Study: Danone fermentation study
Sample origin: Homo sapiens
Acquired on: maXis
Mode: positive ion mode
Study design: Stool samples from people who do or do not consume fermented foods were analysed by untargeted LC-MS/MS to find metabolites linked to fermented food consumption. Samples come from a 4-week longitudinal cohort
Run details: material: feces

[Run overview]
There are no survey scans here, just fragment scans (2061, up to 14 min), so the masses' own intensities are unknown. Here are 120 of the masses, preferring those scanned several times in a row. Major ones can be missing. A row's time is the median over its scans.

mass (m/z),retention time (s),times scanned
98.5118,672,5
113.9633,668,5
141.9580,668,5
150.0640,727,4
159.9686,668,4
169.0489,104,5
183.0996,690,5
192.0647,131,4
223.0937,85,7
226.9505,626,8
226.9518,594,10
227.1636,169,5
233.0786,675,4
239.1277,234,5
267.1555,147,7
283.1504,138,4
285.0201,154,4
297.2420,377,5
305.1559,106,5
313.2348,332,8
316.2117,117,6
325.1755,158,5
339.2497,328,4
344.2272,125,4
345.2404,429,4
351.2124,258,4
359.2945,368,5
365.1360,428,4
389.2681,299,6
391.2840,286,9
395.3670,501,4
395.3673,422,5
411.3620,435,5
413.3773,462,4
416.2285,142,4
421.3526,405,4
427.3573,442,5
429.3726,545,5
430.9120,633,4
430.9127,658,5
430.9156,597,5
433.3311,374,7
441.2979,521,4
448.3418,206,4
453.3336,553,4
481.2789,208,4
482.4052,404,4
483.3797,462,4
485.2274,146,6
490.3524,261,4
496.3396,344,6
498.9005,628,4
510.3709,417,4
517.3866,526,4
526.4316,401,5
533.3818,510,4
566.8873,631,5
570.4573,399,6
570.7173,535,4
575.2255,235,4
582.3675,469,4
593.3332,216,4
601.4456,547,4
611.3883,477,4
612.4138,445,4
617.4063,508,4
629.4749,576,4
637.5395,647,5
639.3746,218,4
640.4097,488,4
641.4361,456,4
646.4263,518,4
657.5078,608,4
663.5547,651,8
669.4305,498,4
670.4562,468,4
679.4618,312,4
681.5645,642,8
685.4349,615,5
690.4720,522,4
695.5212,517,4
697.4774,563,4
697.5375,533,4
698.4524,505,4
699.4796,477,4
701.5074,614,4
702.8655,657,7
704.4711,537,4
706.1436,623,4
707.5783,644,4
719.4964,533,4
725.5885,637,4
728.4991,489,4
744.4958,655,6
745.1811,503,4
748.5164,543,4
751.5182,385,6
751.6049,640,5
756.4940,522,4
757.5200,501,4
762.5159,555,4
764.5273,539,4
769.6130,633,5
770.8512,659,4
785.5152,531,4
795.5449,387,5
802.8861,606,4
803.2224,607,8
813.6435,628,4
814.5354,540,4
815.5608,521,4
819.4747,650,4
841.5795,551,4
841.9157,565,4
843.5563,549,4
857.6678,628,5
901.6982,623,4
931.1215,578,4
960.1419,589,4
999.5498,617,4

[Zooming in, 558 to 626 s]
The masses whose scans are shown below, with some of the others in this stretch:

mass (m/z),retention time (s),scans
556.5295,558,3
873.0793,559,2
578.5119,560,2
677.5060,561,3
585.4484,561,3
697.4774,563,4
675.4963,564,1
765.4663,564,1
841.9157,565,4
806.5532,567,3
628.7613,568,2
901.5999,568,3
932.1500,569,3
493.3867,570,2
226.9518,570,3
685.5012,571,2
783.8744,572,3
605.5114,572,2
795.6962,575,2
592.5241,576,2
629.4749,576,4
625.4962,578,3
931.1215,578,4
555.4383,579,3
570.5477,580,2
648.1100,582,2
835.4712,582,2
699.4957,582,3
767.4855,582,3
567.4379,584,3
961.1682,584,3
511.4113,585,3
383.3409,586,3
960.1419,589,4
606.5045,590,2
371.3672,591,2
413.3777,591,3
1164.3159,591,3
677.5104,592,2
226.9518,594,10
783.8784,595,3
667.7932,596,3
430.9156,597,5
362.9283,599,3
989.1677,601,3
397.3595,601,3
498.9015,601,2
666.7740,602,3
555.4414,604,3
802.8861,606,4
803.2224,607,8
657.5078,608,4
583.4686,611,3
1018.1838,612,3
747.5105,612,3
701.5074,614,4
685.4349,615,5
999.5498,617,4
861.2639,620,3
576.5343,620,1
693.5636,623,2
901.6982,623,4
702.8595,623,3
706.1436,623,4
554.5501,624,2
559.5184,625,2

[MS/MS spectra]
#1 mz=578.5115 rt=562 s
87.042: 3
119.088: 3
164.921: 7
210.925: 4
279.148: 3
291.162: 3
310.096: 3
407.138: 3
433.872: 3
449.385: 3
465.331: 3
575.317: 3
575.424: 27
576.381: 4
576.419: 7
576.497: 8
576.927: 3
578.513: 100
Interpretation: The ion is C34H69NNaO4+. This ion alone may not settle the call.

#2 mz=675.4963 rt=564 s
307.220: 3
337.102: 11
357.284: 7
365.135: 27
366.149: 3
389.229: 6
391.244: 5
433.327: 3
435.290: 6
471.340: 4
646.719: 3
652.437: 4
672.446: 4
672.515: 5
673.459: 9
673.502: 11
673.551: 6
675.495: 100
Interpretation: The ion is C42H68NaO5+. This ion alone may not settle the call.

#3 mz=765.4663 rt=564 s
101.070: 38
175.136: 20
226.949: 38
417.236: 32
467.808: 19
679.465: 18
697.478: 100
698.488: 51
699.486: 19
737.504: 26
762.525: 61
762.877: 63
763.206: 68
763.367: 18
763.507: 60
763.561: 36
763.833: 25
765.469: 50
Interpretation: Neutral losses: C3H2O3 to 679.465. Fragments with one fitting formula: 101.070 C4H9N2O+.

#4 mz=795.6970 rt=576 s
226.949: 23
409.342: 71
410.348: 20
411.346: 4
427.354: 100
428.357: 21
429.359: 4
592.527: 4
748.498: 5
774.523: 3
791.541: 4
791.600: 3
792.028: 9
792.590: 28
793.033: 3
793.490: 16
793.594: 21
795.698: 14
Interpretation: The ion is C54H92NaO2+. Confidence 0.96.
Annotated peaks: 795.698: C54H92NaO2+ (precursor); 409.342: C27H46NaO+

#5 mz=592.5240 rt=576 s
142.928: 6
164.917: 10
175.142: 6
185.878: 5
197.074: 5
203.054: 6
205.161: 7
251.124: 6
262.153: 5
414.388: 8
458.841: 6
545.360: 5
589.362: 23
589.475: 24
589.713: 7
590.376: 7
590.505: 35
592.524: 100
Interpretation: Ion formula probably C35H71NNaO4+. This ion alone may not settle the call.

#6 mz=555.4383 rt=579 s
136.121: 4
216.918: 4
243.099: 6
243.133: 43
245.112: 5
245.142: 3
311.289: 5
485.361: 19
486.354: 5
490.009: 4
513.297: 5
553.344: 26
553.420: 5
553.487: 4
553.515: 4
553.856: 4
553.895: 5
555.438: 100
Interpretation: Ion formula probably C36H59O4+. This scan alone may not settle the call.

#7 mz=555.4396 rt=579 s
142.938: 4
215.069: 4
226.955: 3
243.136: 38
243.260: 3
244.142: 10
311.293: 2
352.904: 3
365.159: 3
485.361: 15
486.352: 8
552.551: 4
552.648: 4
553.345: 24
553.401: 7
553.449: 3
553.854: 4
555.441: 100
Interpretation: Ion formula probably C36H59O4+.

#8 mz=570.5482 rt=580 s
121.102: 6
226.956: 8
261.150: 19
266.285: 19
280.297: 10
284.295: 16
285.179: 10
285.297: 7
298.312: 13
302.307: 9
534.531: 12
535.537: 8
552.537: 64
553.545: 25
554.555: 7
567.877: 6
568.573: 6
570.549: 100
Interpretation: Neutral losses: H2O to 552.537. Tentative formulas, best first: C35H72NO4+ 0.68. Top candidate: [M+H]+ of C35H71NO4. If C35H72NO4+: assigned product ions: 552.537 C35H70NO3+, 284.295 C18H38NO+, 266.285 C18H36N+.

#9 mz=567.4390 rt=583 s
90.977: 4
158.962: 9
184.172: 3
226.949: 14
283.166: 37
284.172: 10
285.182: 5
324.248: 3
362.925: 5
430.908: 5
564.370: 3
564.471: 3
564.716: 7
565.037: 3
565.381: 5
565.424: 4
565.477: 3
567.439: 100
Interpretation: Ion formula probably C37H59O4+.

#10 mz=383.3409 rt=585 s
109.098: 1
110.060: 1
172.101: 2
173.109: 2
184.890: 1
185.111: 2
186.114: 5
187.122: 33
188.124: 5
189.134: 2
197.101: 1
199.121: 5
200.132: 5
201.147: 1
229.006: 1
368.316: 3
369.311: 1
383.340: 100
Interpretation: Ion formula probably C26H43N2+. This scan alone may not settle the call. Confidence 0.78.
Annotated peaks: 383.340: C26H43N2+ (precursor); 187.122: C12H15N2+ (C14H28 lost); 186.114: C12H14N2+•

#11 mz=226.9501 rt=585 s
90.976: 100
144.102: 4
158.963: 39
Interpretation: Reads as salt cluster ion. This scan alone may not settle the call. Confidence 0.95.

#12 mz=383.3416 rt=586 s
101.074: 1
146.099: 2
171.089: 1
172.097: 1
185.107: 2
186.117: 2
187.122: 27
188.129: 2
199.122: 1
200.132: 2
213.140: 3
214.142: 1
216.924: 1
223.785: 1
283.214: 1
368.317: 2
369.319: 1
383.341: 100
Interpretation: Ion formula probably C26H43N2+. This scan alone may not settle the call. Confidence 0.81.
Annotated peaks: 383.341: C26H43N2+ (precursor); 199.122: C13H15N2+ (C13H28 lost); 187.122: C12H15N2+ (C14H28 lost); 185.107: C12H13N2+ (C14H30 lost)

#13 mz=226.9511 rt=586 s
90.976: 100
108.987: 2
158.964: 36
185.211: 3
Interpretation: Reads as salt cluster ion. Confidence 0.97.

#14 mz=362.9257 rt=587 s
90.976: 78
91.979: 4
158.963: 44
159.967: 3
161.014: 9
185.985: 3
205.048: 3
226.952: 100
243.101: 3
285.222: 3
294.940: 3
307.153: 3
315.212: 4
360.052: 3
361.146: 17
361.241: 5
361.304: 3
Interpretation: Reads as salt cluster ion. Confidence 0.80.

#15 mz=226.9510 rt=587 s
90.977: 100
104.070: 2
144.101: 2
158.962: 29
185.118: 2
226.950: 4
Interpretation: Reads as salt cluster ion. Confidence 0.97.

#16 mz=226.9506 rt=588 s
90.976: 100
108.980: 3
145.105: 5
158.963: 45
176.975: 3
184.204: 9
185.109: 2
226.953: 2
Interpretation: Reads as salt cluster ion. This scan alone may not settle the call. Confidence 0.95.

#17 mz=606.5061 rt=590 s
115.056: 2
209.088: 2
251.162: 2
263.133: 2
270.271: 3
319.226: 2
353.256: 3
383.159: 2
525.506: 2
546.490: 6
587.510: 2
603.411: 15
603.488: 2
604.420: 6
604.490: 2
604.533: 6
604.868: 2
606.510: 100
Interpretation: Ion formula probably C35H69NNaO5+. This ion alone may not settle the call.

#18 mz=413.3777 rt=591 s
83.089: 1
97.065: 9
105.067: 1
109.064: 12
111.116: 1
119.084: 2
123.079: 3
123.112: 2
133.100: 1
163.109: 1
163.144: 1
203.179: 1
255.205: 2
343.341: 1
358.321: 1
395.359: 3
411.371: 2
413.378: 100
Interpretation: The ion is C29H49O+. Confidence 0.97. Class: Steroids and steroid derivatives.
Candidates for C29H48O [M+H]+, with the chance of each: CCC1CC2=CC(=O)CCC2(C)C2CCC3(C)C(C(C)CCCC(C)C)CCC3C12, p=0.06; CC(C)CCCC(C)C1CCC2C3C(CCC12C)C1(C)CCC(=O)C=C1CC3(C)C, p=0.06; something else, p=0.88
Annotated peaks: 413.378: C29H49O+ (precursor); 203.179: C15H23+; 133.100: C10H13+; 111.116: C8H15+; 109.064: C7H9O+; 97.065: C6H9O+

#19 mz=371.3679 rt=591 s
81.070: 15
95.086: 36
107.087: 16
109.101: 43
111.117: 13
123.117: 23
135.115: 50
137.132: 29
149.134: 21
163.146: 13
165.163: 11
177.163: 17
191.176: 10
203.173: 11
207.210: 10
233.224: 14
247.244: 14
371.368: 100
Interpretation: The ion is C27H47+. Confidence 1.00.
Annotated peaks: 371.368: C27H47+ (precursor); 207.210: C15H27+ (C12H20 lost); 177.163: C13H21+ (C14H26 lost); 165.163: C12H21+; 137.132: C10H17+; 123.117: C9H15+; 111.117: C8H15+; 109.101: C8H13+; 95.086: C7H11+; 81.070: C6H9+

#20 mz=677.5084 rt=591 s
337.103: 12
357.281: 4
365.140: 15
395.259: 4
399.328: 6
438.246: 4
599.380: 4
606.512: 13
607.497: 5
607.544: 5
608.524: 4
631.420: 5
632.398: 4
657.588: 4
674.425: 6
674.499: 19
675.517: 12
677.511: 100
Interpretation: Ion formula probably C42H70NaO5+. This ion alone may not settle the call.

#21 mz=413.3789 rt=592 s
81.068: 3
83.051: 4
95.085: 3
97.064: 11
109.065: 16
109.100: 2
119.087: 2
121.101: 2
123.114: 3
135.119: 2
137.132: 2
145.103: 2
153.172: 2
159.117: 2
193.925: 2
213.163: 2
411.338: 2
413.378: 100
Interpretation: Ion formula probably C29H49O+. Confidence 0.72.
Candidates for C29H48O [M+H]+, with the chance of each: CCC1CC2=CC(=O)CCC2(C)C2CCC3(C)C(C(C)CCCC(C)C)CCC3C12, p=0.08; CC(C)CCCC(C)C1CCC2C3C(CCC12C)C1(C)CCC(=O)C=C1CC3(C)C, p=0.05; something else, p=0.87
Annotated peaks: 213.163: C16H21+; 159.117: C12H15+; 137.132: C10H17+; 121.101: C9H13+; 109.100: C8H13+; 109.065: C7H9O+; 97.064: C6H9O+; 95.085: C7H11+

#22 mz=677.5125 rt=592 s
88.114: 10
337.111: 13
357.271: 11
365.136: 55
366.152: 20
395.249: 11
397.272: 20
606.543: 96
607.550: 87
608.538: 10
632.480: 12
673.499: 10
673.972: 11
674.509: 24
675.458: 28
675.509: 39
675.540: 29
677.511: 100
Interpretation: Ion formula probably C42H70NaO5+. This ion alone may not settle the call. Much of the strong signal is not assigned to this ion.

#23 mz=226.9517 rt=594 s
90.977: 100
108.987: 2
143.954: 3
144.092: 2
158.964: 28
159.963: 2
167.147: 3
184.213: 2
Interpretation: Reads as salt cluster ion. Confidence 0.80.

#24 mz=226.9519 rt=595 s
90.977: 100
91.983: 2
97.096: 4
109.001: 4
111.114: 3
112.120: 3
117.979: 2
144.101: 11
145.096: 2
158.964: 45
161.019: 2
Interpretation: Reads as salt cluster ion. Confidence 0.97.

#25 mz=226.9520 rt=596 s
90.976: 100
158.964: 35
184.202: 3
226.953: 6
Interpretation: Reads as salt cluster ion. Confidence 0.97.

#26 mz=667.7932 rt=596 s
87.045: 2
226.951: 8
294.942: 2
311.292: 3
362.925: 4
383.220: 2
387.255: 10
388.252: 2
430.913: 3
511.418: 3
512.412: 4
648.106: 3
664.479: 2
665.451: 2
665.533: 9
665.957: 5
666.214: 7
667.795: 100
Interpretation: Reads as inorganic or metal-containing ion. This scan alone may not settle the call. Confidence 0.78.

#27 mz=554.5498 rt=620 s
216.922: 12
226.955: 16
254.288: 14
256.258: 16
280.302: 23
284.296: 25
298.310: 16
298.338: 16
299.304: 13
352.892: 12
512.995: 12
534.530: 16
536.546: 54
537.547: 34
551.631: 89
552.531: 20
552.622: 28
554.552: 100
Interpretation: Ion formula probably C35H72NO3+.

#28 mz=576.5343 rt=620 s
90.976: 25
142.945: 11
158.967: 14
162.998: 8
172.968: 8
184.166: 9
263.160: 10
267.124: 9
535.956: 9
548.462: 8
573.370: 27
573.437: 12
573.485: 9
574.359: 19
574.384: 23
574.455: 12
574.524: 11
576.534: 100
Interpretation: Ion formula probably C35H71NNaO3+. This ion alone may not settle the call.

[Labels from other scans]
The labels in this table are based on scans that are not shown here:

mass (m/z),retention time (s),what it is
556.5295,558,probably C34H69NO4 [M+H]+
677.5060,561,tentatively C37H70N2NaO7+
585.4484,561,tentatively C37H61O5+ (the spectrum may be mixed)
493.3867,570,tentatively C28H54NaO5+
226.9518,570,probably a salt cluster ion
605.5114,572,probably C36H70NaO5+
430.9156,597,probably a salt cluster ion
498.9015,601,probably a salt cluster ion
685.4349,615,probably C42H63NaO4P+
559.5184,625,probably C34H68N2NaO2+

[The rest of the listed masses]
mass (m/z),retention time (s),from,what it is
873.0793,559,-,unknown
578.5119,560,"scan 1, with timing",probably [M+Na]+ of the molecule that gives 556.5295 (C34H69NO4)
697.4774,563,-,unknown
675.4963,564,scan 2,probably C42H68NaO5+
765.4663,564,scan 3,unknown
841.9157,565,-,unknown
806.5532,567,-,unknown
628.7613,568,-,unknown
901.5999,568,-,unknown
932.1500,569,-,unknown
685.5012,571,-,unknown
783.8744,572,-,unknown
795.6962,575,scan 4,C54H92NaO2+
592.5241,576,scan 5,tentatively C35H71NNaO4+
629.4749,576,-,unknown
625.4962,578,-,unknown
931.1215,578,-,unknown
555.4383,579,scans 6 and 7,tentatively C36H59O4+
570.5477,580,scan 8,unknown
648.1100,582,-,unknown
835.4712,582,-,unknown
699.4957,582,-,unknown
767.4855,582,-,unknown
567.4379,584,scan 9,tentatively C37H59O4+
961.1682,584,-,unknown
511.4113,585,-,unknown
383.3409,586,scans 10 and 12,tentatively C26H43N2+
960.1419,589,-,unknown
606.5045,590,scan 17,tentatively C35H69NNaO5+
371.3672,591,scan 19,C27H47+
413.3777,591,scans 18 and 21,C29H49O+
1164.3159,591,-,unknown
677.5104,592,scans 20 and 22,tentatively C42H70NaO5+
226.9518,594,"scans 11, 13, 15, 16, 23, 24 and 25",probably a salt cluster ion
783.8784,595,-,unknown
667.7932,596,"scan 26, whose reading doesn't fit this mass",unknown
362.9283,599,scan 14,probably a salt cluster ion
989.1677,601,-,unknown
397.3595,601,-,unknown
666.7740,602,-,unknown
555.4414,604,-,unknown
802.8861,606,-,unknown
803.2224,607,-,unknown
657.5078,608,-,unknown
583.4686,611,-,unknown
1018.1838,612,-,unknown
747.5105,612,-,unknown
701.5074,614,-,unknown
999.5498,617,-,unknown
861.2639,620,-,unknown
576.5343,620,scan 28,tentatively C35H71NNaO3+
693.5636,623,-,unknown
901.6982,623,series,"likely a PEG-type polymer or detergent, one of a series with steps of C2H4O"
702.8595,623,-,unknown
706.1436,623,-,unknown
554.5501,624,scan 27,tentatively C35H72NO3+

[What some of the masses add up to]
- At 558 s, 2 masses probably come from one molecule, C34H69NO4: 556.5295 [M+H]+ and 578.5119 [M+Na]+.